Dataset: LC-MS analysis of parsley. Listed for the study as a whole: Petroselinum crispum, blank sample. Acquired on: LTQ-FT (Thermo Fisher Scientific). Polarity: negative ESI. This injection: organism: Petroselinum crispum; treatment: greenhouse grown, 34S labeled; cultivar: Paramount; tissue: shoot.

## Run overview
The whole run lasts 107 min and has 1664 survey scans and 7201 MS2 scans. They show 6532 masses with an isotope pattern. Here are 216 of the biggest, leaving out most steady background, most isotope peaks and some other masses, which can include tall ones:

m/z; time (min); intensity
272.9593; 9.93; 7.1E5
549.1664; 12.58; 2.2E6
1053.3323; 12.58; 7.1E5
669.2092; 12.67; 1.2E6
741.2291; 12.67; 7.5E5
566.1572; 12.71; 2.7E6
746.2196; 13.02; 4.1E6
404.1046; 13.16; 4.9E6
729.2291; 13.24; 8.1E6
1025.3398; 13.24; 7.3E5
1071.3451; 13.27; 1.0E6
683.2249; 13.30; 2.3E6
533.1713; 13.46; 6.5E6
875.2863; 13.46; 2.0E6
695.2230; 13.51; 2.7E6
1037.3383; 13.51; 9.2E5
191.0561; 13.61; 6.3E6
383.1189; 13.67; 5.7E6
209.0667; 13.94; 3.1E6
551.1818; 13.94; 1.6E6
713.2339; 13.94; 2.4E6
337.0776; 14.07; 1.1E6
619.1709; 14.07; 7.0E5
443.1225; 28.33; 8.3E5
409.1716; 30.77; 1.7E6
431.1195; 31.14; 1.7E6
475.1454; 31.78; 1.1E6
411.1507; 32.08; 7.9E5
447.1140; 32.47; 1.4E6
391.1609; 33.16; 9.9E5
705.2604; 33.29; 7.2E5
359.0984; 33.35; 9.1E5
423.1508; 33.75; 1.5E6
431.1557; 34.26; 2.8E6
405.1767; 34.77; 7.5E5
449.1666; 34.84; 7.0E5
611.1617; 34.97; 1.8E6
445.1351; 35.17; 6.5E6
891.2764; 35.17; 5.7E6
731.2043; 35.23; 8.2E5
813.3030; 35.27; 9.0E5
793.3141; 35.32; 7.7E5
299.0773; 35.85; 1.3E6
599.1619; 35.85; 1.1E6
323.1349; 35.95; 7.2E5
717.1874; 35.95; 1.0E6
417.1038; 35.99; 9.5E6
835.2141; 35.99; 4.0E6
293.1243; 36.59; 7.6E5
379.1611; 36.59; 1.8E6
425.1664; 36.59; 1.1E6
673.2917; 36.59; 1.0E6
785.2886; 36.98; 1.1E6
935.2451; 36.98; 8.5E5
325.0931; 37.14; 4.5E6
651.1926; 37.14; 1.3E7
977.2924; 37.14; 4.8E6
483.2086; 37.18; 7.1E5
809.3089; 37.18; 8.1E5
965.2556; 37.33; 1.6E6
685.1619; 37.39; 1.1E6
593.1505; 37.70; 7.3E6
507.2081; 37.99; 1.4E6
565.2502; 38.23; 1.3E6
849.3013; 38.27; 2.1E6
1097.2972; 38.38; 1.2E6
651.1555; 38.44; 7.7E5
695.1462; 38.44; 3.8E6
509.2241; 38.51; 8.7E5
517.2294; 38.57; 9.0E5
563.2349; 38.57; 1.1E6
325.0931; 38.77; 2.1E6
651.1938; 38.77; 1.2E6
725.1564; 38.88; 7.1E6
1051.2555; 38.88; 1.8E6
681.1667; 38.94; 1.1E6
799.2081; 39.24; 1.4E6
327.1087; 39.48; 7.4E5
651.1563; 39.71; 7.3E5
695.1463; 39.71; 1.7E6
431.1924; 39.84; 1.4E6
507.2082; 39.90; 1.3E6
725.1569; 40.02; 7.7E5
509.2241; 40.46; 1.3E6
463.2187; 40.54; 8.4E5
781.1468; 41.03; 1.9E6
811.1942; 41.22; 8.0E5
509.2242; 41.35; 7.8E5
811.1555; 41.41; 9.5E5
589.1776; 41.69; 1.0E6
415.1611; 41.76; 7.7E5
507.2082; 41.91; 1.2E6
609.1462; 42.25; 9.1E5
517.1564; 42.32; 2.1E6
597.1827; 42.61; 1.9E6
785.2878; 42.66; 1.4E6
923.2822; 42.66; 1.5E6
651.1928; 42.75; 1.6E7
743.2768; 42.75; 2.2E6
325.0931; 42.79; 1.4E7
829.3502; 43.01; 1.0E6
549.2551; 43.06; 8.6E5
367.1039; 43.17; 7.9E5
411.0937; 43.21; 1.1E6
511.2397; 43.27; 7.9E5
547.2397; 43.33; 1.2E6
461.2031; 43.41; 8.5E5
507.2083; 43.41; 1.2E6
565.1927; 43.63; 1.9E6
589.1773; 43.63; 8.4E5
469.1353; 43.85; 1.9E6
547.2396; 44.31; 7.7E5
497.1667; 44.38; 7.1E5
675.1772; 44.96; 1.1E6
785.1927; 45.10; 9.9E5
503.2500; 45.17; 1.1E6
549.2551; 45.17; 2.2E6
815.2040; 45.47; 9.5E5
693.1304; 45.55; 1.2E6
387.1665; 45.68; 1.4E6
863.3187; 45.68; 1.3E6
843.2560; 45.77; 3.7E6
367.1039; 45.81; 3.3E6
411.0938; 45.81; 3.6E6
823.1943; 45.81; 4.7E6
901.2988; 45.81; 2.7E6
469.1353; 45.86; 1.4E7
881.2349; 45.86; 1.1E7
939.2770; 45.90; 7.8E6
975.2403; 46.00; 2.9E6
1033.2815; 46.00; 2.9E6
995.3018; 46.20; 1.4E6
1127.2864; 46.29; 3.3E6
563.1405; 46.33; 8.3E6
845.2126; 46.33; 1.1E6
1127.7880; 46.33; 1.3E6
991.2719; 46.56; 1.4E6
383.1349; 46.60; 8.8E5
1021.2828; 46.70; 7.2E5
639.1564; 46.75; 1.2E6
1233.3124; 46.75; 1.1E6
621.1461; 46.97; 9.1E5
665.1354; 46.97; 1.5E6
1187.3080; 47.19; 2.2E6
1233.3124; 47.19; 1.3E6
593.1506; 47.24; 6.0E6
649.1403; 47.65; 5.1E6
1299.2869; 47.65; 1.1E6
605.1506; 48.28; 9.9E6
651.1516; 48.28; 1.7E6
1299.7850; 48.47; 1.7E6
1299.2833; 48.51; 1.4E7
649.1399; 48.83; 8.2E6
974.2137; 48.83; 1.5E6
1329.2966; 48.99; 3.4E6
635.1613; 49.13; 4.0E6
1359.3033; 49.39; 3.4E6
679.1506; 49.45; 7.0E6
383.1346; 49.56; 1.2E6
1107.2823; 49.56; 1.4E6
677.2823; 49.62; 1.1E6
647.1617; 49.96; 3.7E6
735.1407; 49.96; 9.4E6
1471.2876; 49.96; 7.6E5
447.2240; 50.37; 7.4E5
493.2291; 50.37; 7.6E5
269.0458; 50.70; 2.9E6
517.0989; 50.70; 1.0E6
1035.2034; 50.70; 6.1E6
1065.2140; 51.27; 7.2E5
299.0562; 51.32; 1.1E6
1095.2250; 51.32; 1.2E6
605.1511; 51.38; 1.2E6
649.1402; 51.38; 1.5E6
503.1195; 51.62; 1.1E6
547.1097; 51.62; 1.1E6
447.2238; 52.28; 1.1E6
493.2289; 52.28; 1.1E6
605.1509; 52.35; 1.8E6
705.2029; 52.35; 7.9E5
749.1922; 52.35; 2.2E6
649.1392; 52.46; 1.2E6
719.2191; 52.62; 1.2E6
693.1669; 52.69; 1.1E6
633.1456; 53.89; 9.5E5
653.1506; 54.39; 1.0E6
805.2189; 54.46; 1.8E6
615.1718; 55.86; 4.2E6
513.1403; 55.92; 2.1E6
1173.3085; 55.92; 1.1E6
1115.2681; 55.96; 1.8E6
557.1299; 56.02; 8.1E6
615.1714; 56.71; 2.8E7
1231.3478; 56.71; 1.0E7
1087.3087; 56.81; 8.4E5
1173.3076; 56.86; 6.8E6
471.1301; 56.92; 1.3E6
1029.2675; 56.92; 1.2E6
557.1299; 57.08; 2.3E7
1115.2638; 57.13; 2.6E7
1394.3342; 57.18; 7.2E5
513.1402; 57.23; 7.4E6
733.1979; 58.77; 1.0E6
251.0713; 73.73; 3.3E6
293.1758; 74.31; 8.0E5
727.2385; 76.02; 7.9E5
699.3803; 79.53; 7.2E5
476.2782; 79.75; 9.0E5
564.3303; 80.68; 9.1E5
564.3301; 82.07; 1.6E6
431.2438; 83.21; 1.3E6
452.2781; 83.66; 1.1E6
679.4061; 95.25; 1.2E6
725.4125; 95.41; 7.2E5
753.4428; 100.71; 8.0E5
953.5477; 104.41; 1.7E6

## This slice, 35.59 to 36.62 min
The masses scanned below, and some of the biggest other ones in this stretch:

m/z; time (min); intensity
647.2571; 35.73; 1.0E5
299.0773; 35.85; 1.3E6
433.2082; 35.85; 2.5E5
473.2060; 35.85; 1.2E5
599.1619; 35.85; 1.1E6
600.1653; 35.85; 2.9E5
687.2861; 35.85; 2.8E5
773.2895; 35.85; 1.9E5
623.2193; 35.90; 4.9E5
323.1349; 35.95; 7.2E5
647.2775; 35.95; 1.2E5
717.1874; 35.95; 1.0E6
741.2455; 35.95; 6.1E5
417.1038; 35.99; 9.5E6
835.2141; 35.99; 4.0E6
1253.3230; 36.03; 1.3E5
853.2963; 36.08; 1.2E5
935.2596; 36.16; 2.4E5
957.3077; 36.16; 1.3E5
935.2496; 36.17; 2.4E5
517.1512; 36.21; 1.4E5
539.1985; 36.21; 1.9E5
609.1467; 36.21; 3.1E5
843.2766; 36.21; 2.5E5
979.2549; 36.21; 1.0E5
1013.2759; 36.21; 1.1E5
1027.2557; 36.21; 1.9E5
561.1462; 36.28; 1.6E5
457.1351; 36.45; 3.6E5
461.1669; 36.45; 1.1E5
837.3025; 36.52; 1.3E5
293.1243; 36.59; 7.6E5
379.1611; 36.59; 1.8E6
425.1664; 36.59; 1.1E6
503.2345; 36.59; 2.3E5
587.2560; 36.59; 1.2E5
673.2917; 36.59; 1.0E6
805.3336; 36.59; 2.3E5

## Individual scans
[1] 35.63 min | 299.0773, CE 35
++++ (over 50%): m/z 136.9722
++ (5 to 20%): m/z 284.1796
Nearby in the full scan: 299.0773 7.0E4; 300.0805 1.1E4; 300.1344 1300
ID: Ion formula probably C13H15O8-. (p = 0.66)

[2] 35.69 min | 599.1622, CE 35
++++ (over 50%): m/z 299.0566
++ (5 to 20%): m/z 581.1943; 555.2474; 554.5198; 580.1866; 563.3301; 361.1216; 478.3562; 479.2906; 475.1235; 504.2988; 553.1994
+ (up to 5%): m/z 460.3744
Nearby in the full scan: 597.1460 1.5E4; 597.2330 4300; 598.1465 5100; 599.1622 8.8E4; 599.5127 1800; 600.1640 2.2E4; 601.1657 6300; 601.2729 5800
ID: Ion formula probably C26H31O16-. (p = 0.58).
Annotated peaks: 299.0566: C16H11O6-; 475.1235: C23H23O11-

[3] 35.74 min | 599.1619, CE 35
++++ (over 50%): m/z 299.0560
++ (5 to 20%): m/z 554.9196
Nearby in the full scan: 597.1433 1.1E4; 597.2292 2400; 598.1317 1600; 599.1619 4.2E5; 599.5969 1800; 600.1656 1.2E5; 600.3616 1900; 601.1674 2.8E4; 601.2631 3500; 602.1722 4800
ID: Ion formula probably C26H31O16-. (p = 0.78).
Annotated peaks: 299.0560: C16H11O6-

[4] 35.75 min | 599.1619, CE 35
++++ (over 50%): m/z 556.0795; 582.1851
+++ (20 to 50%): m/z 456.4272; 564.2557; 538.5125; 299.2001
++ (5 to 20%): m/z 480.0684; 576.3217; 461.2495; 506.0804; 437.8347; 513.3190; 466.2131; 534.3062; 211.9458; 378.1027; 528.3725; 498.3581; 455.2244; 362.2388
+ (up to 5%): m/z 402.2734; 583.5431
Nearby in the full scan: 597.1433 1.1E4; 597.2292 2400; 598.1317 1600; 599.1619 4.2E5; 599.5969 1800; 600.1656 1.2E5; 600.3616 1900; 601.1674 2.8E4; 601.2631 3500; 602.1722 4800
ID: Ion formula probably C26H31O16-. This scan alone may not settle the call. Some main peaks are unassigned, so the spectrum may be mixed.

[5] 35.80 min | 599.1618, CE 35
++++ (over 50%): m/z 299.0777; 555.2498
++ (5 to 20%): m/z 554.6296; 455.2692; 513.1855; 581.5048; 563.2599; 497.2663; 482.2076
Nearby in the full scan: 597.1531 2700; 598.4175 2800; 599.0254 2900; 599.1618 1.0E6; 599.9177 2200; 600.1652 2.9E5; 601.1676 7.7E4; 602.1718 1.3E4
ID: The ion is C26H31O16-. (p = 0.90).
Annotated peaks: 299.0777: C13H15O8-

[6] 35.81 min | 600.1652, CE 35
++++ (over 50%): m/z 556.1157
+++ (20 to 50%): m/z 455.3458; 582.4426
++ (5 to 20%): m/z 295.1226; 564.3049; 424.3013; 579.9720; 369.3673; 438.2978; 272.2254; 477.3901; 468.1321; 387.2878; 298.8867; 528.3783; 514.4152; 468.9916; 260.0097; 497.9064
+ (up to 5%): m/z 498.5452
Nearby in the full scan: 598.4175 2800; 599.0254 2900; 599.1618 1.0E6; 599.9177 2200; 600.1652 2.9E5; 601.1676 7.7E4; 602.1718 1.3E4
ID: Ion formula probably C26H31O16-. What was isolated is the M+1 isotope of that ion.

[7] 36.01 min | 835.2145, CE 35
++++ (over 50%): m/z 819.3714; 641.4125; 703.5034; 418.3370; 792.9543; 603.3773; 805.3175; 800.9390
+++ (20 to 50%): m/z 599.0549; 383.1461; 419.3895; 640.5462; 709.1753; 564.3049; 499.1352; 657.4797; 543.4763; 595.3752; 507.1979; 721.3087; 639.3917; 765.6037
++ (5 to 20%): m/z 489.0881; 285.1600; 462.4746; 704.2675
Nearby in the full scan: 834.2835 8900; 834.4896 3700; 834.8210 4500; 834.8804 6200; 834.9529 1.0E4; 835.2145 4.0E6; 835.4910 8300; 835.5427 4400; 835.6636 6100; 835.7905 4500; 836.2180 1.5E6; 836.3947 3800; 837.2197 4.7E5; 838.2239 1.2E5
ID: Ion formula probably C34H43O24-. Some main peaks are unassigned, so the spectrum may be mixed.

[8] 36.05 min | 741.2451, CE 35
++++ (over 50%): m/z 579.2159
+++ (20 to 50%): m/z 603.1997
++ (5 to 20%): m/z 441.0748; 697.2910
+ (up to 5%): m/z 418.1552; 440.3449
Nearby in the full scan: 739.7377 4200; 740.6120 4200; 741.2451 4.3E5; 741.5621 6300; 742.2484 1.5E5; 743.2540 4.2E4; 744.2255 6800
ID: Candidate ion formulas, none certain: C34H47O14P2- 0.65; C43H37N2O10- 0.08. The first would be C34H48O14P2 as [M-H]-. Under C34H47O14P2-: assigned ions: 579.2159 C32H36O8P-, 441.0748 C22H18O8P-.

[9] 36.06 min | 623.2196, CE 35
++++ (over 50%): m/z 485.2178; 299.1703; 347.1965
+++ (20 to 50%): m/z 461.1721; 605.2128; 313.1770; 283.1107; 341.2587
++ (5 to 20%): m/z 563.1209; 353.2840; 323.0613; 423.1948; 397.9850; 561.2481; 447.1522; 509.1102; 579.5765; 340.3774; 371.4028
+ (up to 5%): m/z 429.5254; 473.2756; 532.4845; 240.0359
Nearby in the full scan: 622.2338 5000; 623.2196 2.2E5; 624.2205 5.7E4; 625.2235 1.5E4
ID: Candidate ion formulas, none certain: C27H35N4O13- 0.32.

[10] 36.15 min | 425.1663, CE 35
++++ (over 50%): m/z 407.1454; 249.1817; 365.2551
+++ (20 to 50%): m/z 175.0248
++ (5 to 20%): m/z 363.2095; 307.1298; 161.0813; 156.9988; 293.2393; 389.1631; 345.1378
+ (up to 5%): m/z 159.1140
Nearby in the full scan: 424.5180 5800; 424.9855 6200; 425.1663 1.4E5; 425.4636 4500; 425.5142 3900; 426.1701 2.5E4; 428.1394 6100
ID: Ion formula probably C17H29O12-. Some main peaks are unassigned, so the spectrum may be mixed.

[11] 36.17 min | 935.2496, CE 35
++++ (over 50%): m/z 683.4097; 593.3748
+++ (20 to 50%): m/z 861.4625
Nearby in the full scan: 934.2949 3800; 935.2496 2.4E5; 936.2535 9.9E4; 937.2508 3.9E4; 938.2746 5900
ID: Ion formula probably C42H47O24-. This scan alone may not settle the call. Some main peaks are unassigned, so the spectrum may be mixed.

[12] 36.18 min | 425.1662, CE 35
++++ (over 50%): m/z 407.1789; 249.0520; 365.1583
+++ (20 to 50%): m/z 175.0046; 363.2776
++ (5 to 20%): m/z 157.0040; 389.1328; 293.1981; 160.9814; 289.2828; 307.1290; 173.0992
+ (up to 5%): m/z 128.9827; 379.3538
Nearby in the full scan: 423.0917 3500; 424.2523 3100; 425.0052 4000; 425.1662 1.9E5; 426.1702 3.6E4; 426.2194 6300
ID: Ion formula probably C17H29O12-. This scan alone may not settle the call. Some main peaks are unassigned, so the spectrum may be mixed.

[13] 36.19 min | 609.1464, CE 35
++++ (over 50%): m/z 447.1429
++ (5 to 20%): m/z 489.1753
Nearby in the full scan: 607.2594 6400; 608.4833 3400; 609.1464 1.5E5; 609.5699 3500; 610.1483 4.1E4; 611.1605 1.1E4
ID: Ion formula probably C27H29O16-.

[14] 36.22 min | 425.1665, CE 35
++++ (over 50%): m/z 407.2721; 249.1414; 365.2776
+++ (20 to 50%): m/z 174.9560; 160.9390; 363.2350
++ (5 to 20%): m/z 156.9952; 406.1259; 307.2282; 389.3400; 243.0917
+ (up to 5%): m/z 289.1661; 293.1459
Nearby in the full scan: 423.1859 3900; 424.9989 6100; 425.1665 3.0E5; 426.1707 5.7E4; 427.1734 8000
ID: Ion formula probably C17H29O12-. This scan alone may not settle the call. Some main peaks are unassigned, so the spectrum may be mixed.

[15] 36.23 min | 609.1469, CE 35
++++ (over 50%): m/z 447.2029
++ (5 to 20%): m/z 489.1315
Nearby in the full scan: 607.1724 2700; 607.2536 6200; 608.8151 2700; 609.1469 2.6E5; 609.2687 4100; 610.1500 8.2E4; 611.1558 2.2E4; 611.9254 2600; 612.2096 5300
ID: The ion is C27H29O16-. This scan alone may not settle the call. Some main peaks are unassigned, so the spectrum may be mixed.

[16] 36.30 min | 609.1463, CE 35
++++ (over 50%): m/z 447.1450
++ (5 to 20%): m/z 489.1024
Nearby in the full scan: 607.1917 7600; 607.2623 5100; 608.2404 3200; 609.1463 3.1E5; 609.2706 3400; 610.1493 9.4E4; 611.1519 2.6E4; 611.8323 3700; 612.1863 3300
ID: The ion is C27H29O16-. (p = 0.97).
Annotated peaks: 489.1024: C23H21O12-

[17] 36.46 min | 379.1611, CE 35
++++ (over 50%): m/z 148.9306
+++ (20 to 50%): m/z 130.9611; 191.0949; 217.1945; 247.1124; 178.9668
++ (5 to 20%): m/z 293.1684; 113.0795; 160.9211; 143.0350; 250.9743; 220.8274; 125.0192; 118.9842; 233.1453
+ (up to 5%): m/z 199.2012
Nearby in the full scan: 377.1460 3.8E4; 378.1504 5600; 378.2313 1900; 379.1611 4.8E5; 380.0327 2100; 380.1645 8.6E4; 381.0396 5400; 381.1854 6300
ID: Ion formula probably C16H27O10-. Another ion of the same compound would help confirm this. Some main peaks are unassigned, so the spectrum may be mixed.

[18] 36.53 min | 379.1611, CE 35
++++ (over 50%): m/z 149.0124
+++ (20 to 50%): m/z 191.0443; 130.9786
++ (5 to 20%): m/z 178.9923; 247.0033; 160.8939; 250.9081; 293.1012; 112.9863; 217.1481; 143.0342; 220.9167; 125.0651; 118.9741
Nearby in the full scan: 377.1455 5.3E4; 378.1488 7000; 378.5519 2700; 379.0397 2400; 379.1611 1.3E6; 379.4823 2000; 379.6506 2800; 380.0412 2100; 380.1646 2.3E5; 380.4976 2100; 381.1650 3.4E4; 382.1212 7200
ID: Ion formula probably C16H27O10-. Another ion of the same compound would help confirm this. Some main peaks are unassigned, so the spectrum may be mixed.

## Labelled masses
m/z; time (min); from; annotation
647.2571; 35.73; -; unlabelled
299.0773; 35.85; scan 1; tentatively C13H15O8-
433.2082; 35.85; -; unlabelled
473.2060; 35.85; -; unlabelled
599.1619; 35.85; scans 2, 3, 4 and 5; tentatively C26H31O16-
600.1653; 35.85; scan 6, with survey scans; probably an isotope peak of 599.1619
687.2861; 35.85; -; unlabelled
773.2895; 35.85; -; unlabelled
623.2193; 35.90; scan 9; unlabelled
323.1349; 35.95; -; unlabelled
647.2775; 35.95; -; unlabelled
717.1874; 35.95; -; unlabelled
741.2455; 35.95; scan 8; unlabelled
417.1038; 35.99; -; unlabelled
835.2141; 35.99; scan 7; tentatively C34H43O24- (the spectrum may be mixed)
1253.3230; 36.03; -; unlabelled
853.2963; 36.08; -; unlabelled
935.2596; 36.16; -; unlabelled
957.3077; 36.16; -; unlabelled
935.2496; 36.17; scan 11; tentatively C42H47O24- (the spectrum may be mixed)
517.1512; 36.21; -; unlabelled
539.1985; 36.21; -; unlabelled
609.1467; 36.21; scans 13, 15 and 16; tentatively C27H29O16-
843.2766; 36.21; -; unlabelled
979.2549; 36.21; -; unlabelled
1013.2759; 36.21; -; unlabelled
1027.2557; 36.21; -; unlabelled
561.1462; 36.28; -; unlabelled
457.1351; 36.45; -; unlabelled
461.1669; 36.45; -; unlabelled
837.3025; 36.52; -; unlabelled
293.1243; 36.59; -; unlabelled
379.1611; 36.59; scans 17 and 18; tentatively C16H27O10- (the spectrum may be mixed)
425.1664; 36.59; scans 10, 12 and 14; tentatively C17H29O12- (the spectrum may be mixed)
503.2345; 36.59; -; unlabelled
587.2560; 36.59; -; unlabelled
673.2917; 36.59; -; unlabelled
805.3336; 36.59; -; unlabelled